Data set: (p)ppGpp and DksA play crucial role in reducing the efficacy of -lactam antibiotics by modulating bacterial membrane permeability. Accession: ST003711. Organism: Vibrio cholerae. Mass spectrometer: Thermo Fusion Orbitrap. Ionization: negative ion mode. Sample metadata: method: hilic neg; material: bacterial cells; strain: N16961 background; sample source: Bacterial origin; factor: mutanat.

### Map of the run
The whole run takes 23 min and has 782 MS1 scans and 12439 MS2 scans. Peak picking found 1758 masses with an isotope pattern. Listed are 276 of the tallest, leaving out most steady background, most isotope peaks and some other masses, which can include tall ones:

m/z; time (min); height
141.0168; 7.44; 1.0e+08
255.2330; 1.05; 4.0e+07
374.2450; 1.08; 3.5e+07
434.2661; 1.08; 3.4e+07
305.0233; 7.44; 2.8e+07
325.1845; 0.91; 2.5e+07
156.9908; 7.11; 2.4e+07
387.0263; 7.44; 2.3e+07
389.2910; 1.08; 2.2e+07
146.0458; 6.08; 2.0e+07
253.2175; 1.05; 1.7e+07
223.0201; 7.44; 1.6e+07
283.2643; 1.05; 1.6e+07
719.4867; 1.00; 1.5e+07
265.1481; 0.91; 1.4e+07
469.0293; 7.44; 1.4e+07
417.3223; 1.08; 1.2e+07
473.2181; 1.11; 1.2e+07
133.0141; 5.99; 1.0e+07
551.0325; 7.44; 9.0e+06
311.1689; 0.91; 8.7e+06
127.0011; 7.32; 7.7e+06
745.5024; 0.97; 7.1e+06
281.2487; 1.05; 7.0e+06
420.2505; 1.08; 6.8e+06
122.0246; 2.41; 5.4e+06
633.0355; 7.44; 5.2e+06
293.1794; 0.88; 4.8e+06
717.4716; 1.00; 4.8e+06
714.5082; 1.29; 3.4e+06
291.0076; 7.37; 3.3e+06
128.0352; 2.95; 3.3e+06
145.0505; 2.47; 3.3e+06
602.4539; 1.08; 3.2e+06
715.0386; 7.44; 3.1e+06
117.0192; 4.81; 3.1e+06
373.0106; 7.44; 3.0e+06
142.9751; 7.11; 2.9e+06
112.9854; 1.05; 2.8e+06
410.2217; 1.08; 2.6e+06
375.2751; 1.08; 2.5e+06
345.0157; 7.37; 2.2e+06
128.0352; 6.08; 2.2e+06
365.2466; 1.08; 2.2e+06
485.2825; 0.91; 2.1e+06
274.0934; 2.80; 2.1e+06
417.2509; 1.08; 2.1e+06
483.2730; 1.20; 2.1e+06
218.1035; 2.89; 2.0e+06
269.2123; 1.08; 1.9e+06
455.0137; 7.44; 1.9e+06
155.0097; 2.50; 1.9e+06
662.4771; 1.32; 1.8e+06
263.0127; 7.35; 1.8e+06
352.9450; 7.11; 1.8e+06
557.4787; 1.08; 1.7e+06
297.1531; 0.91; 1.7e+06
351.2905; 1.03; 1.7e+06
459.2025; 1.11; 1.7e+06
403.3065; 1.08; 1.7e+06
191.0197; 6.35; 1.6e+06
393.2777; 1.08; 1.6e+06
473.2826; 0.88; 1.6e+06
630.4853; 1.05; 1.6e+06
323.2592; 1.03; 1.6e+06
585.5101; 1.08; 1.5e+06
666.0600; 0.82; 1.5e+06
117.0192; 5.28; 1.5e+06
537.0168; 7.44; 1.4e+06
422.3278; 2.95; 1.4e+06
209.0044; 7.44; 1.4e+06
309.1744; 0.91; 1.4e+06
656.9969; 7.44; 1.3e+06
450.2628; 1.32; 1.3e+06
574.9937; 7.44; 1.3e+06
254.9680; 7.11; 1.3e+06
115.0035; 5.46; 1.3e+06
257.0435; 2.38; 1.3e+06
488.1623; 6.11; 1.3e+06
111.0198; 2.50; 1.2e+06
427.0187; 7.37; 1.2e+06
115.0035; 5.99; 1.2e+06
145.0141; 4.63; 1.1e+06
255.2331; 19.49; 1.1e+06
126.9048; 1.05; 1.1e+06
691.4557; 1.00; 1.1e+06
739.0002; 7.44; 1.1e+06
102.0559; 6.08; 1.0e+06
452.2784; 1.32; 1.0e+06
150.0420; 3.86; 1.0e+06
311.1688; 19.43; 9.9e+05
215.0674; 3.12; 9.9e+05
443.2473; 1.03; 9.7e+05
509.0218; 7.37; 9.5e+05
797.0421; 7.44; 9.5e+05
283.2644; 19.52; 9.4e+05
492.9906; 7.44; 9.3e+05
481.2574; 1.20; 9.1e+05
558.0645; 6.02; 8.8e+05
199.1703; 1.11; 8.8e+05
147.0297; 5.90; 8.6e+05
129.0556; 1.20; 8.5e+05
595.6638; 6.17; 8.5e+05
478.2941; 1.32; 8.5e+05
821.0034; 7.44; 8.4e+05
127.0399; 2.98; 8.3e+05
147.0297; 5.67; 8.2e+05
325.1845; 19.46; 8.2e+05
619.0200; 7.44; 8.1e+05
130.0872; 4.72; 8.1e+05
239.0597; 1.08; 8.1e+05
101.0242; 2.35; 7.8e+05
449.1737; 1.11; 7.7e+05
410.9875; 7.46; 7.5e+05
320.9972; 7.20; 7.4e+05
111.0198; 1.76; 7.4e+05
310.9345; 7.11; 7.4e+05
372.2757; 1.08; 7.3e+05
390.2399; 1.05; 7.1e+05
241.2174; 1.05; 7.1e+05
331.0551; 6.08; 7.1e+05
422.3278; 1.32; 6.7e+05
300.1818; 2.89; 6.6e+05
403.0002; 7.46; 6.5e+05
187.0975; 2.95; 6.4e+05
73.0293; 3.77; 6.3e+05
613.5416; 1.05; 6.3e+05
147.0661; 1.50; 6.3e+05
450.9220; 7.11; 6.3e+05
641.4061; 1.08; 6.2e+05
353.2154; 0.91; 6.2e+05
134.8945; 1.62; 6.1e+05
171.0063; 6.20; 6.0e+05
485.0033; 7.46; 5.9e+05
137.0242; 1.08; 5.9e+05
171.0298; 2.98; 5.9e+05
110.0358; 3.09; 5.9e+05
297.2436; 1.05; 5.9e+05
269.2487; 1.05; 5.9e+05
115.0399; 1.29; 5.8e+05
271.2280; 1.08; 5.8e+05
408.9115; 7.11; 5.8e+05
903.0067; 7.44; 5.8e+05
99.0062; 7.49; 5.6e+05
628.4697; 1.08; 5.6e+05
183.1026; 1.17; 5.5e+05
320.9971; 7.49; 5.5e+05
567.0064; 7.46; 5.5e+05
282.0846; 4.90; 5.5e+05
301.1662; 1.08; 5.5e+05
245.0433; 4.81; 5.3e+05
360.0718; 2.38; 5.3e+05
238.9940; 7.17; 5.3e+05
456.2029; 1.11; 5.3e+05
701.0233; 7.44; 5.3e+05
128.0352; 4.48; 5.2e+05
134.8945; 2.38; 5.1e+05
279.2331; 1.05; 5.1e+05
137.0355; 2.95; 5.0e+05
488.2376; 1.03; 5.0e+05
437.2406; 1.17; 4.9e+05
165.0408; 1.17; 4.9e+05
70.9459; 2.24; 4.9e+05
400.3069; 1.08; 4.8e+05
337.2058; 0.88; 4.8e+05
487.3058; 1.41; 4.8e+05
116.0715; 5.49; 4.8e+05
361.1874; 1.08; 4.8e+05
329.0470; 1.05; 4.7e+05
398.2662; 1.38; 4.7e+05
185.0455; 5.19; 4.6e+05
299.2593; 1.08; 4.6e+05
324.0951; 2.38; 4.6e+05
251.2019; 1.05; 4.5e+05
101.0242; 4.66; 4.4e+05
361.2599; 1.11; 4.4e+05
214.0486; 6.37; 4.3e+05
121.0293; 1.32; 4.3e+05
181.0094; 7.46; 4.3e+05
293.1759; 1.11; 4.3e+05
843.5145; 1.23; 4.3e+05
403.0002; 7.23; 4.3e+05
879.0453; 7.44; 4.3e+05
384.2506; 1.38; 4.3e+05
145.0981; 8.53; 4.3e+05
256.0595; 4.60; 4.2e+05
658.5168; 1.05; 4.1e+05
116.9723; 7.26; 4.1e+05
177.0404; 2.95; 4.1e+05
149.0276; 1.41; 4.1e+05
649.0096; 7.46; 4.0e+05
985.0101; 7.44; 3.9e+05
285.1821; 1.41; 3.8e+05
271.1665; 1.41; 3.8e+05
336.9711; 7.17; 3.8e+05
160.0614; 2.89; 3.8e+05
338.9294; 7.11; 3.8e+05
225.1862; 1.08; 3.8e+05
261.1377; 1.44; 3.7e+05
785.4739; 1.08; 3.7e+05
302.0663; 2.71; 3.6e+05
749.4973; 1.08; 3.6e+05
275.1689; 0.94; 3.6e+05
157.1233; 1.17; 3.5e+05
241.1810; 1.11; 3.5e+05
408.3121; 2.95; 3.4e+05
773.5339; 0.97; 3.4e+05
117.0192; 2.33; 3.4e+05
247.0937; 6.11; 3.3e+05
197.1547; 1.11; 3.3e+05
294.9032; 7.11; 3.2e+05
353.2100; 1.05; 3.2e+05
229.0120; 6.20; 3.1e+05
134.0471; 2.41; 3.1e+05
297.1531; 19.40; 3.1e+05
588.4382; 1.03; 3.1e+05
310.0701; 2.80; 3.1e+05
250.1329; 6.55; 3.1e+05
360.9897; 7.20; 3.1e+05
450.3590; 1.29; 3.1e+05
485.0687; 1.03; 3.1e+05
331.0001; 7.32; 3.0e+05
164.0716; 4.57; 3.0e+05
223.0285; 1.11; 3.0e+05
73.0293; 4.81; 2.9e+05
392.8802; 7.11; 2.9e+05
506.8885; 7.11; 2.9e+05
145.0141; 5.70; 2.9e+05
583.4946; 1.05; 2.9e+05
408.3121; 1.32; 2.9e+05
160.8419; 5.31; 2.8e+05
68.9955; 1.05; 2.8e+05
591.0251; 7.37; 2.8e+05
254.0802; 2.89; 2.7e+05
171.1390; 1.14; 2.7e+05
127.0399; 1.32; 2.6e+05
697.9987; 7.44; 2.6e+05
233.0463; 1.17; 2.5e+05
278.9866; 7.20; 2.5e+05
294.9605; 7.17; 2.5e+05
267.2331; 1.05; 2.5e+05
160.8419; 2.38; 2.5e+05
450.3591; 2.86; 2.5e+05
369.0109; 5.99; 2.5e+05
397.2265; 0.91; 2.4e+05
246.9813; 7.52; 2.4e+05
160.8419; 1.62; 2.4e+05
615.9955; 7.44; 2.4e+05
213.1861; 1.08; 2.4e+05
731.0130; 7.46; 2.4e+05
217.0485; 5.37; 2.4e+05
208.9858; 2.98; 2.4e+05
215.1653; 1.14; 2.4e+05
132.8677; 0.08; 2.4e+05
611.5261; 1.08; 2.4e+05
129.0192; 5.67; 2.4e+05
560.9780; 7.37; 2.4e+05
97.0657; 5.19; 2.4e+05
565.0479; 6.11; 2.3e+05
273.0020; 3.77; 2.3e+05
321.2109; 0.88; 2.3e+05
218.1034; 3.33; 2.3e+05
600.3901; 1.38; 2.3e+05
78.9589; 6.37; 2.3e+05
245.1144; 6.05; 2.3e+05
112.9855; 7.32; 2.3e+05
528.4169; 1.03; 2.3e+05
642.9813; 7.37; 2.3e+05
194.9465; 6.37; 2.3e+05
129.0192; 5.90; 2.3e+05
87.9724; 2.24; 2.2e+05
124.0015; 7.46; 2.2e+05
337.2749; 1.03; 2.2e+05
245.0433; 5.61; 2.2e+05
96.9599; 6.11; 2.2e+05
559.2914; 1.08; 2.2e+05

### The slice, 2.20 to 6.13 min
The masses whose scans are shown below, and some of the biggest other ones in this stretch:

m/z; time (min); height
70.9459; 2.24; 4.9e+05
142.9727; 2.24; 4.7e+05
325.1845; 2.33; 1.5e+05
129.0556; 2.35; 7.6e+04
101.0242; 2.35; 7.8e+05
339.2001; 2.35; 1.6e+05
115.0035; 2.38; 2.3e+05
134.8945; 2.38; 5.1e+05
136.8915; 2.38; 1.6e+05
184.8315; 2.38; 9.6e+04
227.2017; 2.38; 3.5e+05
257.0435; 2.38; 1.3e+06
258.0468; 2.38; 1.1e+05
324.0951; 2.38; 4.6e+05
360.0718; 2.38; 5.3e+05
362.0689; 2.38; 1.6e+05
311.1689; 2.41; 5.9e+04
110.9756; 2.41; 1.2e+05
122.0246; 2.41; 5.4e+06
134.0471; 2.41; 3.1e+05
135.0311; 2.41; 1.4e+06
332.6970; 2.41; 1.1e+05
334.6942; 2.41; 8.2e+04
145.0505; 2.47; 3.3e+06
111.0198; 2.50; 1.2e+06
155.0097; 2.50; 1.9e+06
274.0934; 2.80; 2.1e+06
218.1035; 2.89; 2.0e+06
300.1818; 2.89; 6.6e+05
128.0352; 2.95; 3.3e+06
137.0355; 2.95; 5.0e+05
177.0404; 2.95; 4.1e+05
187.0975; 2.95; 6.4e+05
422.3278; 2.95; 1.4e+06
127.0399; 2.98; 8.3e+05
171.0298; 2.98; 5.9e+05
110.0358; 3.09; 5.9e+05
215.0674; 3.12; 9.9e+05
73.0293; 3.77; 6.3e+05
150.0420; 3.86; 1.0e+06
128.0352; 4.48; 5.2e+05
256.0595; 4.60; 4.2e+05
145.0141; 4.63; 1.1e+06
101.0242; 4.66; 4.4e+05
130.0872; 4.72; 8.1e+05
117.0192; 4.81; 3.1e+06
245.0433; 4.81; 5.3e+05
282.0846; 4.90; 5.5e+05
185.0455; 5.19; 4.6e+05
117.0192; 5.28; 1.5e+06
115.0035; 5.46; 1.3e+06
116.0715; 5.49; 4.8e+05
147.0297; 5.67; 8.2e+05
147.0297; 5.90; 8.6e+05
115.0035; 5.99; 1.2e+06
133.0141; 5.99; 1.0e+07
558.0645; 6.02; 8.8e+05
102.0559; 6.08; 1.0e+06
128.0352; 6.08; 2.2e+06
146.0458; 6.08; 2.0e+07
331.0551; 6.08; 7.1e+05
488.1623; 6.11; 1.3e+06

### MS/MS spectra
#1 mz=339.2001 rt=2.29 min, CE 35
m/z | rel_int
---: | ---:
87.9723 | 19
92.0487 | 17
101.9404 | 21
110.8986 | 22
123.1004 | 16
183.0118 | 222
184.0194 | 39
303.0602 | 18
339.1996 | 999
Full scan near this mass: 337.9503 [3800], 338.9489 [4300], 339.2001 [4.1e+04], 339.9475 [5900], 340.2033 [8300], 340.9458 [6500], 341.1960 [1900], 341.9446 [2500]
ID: Tentative composition C19H31O3S-. Estimated probability 0.55.
Chance of each structure for C19H32O3S [M-H]-: 4-tridecan-3-ylbenzenesulfonic acid, CCCCCCCCCCC(CC)c1ccc(S(=O)(=O)O)cc1 (0.10); 4-tridecylbenzenesulfonic acid, CCCCCCCCCCCCCc1ccc(S(=O)(=O)O)cc1 (0.05); 4-(5-methyldodecan-3-yl)benzenesulfonic acid, CCCCCCCC(C)CC(CC)c1ccc(S(=O)(=O)O)cc1 (0.03); none of these (0.82)
Annotated peaks: 339.1996 C19H31O3S- (precursor); 184.0194 C8H8O3S-•; 183.0118 C8H7O3S-

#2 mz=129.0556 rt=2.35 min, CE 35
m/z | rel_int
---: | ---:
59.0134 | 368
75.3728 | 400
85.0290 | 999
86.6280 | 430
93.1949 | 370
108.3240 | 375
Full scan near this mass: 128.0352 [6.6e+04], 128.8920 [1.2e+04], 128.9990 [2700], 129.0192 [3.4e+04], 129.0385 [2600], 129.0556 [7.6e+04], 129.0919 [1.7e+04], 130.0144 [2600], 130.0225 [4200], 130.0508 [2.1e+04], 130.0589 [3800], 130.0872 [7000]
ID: Ion formula C6H9O3-; adduct and structure open.

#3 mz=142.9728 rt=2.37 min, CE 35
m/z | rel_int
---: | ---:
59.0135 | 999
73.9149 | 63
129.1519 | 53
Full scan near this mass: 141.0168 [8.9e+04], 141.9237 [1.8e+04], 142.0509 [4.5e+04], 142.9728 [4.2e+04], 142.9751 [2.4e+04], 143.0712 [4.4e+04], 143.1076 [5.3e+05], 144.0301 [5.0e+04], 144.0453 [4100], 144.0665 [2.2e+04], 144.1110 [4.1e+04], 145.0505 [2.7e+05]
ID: Reads as inorganic or metal-containing ion. This scan alone may not settle the call. Estimated probability 0.78. The spectrum may be mixed.

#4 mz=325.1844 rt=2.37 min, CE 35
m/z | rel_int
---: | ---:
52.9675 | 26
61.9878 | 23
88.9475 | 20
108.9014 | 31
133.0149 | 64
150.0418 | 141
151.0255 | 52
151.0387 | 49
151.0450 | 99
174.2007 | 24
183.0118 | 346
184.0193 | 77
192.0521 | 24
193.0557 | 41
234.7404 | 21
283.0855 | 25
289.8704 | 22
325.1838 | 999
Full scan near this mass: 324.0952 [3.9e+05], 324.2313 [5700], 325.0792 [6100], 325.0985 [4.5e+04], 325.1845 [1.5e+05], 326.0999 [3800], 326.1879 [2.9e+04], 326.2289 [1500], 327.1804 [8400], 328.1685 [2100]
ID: Tentative composition C18H29O3S-. This scan alone may not settle the call.

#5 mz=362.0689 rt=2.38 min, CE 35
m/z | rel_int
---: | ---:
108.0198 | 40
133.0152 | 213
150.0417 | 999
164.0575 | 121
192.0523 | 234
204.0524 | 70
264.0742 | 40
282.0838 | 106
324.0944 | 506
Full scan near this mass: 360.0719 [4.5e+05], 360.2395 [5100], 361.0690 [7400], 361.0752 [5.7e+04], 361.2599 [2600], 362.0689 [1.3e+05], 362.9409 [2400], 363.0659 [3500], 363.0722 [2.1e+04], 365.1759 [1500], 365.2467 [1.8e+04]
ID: Ion C12H15ClN5O6-, likely [M+Cl]- of C12H15N5O6; structure open. Estimated probability 0.91. Likely class: Purine nucleosides. The selected precursor is its M+2 isotope peak.

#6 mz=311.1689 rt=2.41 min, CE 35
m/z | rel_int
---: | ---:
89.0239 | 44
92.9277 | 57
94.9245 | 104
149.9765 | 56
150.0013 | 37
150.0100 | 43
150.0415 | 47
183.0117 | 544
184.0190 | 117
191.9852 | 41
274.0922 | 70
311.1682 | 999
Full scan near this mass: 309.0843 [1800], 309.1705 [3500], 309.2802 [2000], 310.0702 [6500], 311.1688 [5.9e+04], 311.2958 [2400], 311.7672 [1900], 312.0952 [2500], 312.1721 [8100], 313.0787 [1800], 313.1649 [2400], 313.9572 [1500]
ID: Ion C17H27O3S-, likely [M-H]- of C17H28O3S; structure open. Estimated probability 0.76. Likely class: Benzene and substituted derivatives.
Chance of each structure for C17H28O3S [M-H]-: 4-undecylbenzenesulfonic acid, CCCCCCCCCCCc1ccc(S(=O)(=O)O)cc1 (0.06); 4-undecan-3-ylbenzenesulfonic acid, CCCCCCCCC(CC)c1ccc(S(=O)(=O)O)cc1 (0.04); none of these (0.90)
Annotated peaks: 311.1682 C17H27O3S- (precursor); 184.0190 C8H8O3S-•; 183.0117 C8H7O3S-; 89.0239 C3H5O3-

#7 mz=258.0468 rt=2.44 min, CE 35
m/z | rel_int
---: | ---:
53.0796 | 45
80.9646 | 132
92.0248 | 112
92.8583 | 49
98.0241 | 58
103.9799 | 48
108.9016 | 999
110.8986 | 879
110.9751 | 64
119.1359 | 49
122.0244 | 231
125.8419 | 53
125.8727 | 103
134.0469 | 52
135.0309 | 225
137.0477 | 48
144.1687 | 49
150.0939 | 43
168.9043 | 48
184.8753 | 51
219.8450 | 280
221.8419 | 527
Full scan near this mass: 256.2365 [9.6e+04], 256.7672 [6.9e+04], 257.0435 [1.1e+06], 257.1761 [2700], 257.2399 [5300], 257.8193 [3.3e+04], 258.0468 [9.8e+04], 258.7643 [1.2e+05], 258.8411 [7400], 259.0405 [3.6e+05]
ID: Reads as inorganic or metal-containing ion. Estimated probability 0.80. The spectrum may be mixed.

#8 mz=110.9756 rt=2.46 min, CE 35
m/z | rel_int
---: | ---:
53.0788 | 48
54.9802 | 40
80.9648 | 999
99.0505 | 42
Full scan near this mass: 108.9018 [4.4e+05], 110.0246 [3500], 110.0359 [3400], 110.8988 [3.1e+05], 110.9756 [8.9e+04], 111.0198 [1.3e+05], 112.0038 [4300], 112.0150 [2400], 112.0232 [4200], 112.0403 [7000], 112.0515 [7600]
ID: Tentative composition CH3O4S-. Estimated probability 0.69. The spectrum may be mixed.
Chance of each structure for CH4O4S [M-H]-: Hydroxymethanesulfonic acid, O=S(=O)(O)CO (0.26); none of these (0.74)
Annotated peaks: 80.9648 HO3S-

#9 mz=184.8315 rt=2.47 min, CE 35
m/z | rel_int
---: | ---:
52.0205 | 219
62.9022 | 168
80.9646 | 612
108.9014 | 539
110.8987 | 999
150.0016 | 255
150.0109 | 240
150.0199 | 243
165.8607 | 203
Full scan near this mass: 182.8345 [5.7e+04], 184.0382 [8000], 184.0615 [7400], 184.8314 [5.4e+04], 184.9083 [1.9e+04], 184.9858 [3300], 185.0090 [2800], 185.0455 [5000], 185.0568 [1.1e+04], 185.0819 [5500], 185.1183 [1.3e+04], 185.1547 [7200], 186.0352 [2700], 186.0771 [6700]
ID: Reads as inorganic or metal-containing ion. Estimated probability 0.80. The spectrum may be mixed.

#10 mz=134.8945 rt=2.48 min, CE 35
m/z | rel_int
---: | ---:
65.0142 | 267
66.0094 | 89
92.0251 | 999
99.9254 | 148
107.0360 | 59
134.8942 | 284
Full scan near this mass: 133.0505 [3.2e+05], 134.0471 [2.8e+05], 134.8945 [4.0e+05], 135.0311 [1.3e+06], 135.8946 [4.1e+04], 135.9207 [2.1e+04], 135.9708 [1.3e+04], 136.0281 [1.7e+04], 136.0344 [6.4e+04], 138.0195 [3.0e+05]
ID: Unknown. The spectrum may be mixed.

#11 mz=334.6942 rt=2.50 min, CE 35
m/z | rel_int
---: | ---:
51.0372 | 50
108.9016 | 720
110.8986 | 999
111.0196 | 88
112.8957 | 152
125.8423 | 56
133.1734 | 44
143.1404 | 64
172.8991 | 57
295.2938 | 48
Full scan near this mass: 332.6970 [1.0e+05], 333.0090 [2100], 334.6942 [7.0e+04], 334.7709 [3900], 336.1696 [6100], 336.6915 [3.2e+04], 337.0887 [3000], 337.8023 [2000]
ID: Reads as inorganic or metal-containing ion. Estimated probability 0.80.

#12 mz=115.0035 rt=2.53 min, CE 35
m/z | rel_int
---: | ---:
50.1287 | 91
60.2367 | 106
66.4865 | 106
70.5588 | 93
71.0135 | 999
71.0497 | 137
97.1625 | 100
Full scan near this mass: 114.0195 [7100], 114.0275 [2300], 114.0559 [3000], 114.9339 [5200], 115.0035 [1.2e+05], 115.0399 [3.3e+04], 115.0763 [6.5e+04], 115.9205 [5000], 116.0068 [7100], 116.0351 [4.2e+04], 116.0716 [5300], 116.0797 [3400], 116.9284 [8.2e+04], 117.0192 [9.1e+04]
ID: [M-H]- of C4H4O4; best candidate, uncertain: Fumaric acid, O=C(O)C=CC(=O)O. This scan alone may not settle the call. Estimated probability 0.53.
Chance of each structure for C4H4O4 [M-H]-: Fumaric acid, O=C(O)C=CC(=O)O (0.53); 5,5-dihydroxyfuran-2-one, O=C1C=CC(O)(O)O1 (0.04); none of these (0.43)
Annotated peaks: 71.0135 C3H3O2-

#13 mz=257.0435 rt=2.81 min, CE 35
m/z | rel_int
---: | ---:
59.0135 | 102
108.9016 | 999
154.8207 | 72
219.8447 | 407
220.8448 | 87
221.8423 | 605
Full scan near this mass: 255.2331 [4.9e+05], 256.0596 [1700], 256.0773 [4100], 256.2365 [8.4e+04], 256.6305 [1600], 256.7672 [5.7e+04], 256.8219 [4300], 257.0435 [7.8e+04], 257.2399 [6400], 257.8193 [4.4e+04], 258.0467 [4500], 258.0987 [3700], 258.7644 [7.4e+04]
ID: Reads as inorganic or metal-containing ion. Estimated probability 0.80.

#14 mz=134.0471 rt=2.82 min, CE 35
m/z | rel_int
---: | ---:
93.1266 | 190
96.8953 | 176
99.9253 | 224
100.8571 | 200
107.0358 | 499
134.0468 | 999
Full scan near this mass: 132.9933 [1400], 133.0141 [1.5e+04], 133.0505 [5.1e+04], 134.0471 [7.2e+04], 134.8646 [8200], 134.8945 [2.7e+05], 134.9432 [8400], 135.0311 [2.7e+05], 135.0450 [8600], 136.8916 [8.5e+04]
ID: Tentative composition C5H4N5-.

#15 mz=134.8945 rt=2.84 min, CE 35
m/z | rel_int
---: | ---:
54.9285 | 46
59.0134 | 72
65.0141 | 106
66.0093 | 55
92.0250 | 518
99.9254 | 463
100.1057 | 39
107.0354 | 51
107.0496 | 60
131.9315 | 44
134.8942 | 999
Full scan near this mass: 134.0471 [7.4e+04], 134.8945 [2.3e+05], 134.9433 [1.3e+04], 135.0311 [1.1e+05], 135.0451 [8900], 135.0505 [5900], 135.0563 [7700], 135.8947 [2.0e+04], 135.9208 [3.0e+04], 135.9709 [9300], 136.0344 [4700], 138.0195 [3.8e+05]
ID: No confident match or formula.

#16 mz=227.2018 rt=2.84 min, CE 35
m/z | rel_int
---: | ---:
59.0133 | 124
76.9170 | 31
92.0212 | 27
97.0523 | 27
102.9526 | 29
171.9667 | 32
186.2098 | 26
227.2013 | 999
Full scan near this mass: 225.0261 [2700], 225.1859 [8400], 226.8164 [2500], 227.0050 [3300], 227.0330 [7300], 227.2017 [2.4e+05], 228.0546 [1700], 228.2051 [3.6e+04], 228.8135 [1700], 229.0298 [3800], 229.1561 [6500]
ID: Ion formula C14H27O2-; adduct and structure open. May be an in-source fragment.

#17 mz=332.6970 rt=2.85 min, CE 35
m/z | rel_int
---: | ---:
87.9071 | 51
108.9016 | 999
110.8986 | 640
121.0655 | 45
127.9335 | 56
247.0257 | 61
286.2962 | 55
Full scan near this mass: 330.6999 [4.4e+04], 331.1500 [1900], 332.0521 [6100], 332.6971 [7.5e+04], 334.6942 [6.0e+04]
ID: Reads as inorganic or metal-containing ion. This scan alone may not settle the call. Estimated probability 0.78.

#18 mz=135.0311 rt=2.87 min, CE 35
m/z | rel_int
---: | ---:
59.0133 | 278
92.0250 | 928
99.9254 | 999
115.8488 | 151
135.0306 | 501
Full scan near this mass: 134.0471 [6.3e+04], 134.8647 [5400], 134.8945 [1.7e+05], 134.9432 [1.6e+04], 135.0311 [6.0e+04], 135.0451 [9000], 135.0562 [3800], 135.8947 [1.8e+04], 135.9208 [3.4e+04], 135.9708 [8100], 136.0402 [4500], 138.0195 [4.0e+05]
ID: Ion formula C5H3N4O-; adduct and structure open. This scan alone may not settle the call. The spectrum may be mixed.

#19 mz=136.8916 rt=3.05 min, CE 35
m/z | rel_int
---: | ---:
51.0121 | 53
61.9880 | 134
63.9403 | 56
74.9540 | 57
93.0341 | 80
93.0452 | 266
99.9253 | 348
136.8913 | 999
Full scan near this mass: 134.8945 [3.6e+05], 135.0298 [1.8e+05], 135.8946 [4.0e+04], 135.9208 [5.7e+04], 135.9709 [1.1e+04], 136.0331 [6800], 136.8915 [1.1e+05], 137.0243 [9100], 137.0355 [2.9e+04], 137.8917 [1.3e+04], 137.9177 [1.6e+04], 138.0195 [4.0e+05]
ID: Unassigned.

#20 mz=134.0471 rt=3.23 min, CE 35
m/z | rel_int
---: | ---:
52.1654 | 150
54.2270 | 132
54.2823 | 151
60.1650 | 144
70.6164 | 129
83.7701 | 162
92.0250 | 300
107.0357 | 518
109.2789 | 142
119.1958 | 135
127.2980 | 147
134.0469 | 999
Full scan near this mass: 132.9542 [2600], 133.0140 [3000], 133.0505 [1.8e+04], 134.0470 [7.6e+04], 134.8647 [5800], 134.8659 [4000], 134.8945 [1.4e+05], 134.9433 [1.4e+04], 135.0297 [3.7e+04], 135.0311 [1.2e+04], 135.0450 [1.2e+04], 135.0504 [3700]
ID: Ion formula C5H4N5-; adduct and structure open. This scan alone may not settle the call.

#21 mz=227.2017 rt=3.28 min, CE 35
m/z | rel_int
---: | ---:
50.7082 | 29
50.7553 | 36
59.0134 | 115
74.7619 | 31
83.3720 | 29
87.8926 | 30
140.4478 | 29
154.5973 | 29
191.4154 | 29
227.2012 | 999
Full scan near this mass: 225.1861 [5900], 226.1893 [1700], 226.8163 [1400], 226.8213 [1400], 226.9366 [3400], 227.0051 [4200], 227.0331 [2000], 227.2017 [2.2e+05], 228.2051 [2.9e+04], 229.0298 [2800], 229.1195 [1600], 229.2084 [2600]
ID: Ion formula C14H27O2-; adduct and structure open. This scan alone may not settle the call.

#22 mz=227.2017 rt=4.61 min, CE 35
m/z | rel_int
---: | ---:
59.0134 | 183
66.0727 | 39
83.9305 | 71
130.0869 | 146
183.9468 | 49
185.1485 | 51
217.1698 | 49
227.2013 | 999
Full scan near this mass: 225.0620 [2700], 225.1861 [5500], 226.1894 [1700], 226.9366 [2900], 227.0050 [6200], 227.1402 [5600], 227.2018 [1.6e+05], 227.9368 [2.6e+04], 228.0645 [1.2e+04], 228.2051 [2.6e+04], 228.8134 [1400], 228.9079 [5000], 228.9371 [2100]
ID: Ion C14H27O2-, likely [M-H]- of C14H28O2; structure open.

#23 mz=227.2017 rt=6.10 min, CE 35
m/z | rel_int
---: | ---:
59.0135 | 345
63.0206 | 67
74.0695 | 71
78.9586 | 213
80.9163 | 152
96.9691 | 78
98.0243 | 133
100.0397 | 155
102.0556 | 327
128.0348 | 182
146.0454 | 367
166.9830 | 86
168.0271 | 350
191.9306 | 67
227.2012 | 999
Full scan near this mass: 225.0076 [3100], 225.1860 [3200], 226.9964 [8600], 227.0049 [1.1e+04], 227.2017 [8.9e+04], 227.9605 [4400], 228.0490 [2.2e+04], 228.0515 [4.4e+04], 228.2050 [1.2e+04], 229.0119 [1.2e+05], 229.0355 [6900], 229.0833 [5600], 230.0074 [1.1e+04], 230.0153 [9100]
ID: Ion C14H27O2-, likely [M-H]- of C14H28O2; structure open. Some main peaks are unassigned, so the spectrum may be mixed.

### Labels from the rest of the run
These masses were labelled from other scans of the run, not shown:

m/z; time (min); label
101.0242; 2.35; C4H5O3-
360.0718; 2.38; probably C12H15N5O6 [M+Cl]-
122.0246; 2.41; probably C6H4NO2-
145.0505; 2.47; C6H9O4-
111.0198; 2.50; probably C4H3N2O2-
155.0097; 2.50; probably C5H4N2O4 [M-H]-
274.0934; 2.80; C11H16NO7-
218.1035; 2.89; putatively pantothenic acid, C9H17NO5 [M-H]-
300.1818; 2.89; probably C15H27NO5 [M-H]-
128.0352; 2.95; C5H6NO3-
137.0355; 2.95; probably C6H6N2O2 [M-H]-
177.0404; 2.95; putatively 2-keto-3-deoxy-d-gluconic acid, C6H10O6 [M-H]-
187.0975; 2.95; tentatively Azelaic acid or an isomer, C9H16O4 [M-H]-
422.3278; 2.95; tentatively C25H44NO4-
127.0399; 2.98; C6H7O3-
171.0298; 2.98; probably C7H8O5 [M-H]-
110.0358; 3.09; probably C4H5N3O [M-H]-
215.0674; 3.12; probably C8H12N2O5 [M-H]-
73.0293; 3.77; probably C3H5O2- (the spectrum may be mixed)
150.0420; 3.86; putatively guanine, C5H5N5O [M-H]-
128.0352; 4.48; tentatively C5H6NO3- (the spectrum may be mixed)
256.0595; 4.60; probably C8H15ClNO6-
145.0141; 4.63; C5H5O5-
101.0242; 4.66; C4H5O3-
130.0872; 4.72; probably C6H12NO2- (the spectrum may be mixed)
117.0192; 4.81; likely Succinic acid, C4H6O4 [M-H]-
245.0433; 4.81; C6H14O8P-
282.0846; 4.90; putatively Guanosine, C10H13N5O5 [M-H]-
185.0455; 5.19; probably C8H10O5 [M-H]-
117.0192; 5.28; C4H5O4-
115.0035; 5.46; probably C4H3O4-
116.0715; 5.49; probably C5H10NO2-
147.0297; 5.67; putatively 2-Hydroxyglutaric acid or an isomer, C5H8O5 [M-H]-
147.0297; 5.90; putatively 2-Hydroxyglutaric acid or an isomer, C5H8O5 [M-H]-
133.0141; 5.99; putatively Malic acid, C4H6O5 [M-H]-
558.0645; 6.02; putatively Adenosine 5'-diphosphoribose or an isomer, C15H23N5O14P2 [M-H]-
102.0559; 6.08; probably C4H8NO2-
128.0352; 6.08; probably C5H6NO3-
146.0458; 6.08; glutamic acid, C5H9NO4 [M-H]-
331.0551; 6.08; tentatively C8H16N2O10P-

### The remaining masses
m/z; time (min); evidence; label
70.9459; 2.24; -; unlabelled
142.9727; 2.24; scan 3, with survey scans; probably an isotope peak of 140.9757
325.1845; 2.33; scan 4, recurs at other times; tentatively C18H29O3S- (perhaps background, or a peak's tail)
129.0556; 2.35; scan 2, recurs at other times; probably C6H9O3- (perhaps background, or a peak's tail)
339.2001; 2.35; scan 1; tentatively C19H31O3S-
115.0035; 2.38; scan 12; tentatively Fumaric acid, C4H4O4 [M-H]-
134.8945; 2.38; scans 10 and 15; unlabelled
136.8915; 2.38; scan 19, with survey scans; probably an isotope peak of 134.8945
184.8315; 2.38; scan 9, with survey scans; probably an isotope peak of 182.8345
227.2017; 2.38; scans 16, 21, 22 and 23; probably C14H28O2 [M-H]-
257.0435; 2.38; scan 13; probably an inorganic or metal-containing ion
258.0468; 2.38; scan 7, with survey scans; probably an isotope peak of 257.0435
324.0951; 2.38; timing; probably [M-H]- of the molecule that gives 360.0718 (C12H15N5O6)
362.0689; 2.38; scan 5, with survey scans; probably an isotope peak of 360.0718
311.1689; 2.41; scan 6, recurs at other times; probably C17H28O3S [M-H]- (perhaps background, or a peak's tail)
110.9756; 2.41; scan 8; tentatively CH3O4S- (the spectrum may be mixed)
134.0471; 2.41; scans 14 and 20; tentatively C5H4N5-
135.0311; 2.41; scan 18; probably C5H3N4O- (the spectrum may be mixed)
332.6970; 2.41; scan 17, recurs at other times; probably an inorganic or metal-containing ion (perhaps background, or a peak's tail)
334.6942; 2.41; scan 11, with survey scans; probably an isotope peak of 332.6970
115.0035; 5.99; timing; probably [M-H-H2O]- of the molecule that gives 133.0141 (putatively Malic acid)
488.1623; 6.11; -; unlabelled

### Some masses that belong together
- At 2.38 min, 2 masses probably come from one molecule, C12H15N5O6: 360.0718 [M+Cl]- and 324.0951 [M-H]-.
- At 5.99 min, 2 masses probably come from one molecule, putatively Malic acid (C4H6O5): 133.0141 [M-H]- and 115.0035 [M-H-H2O]-.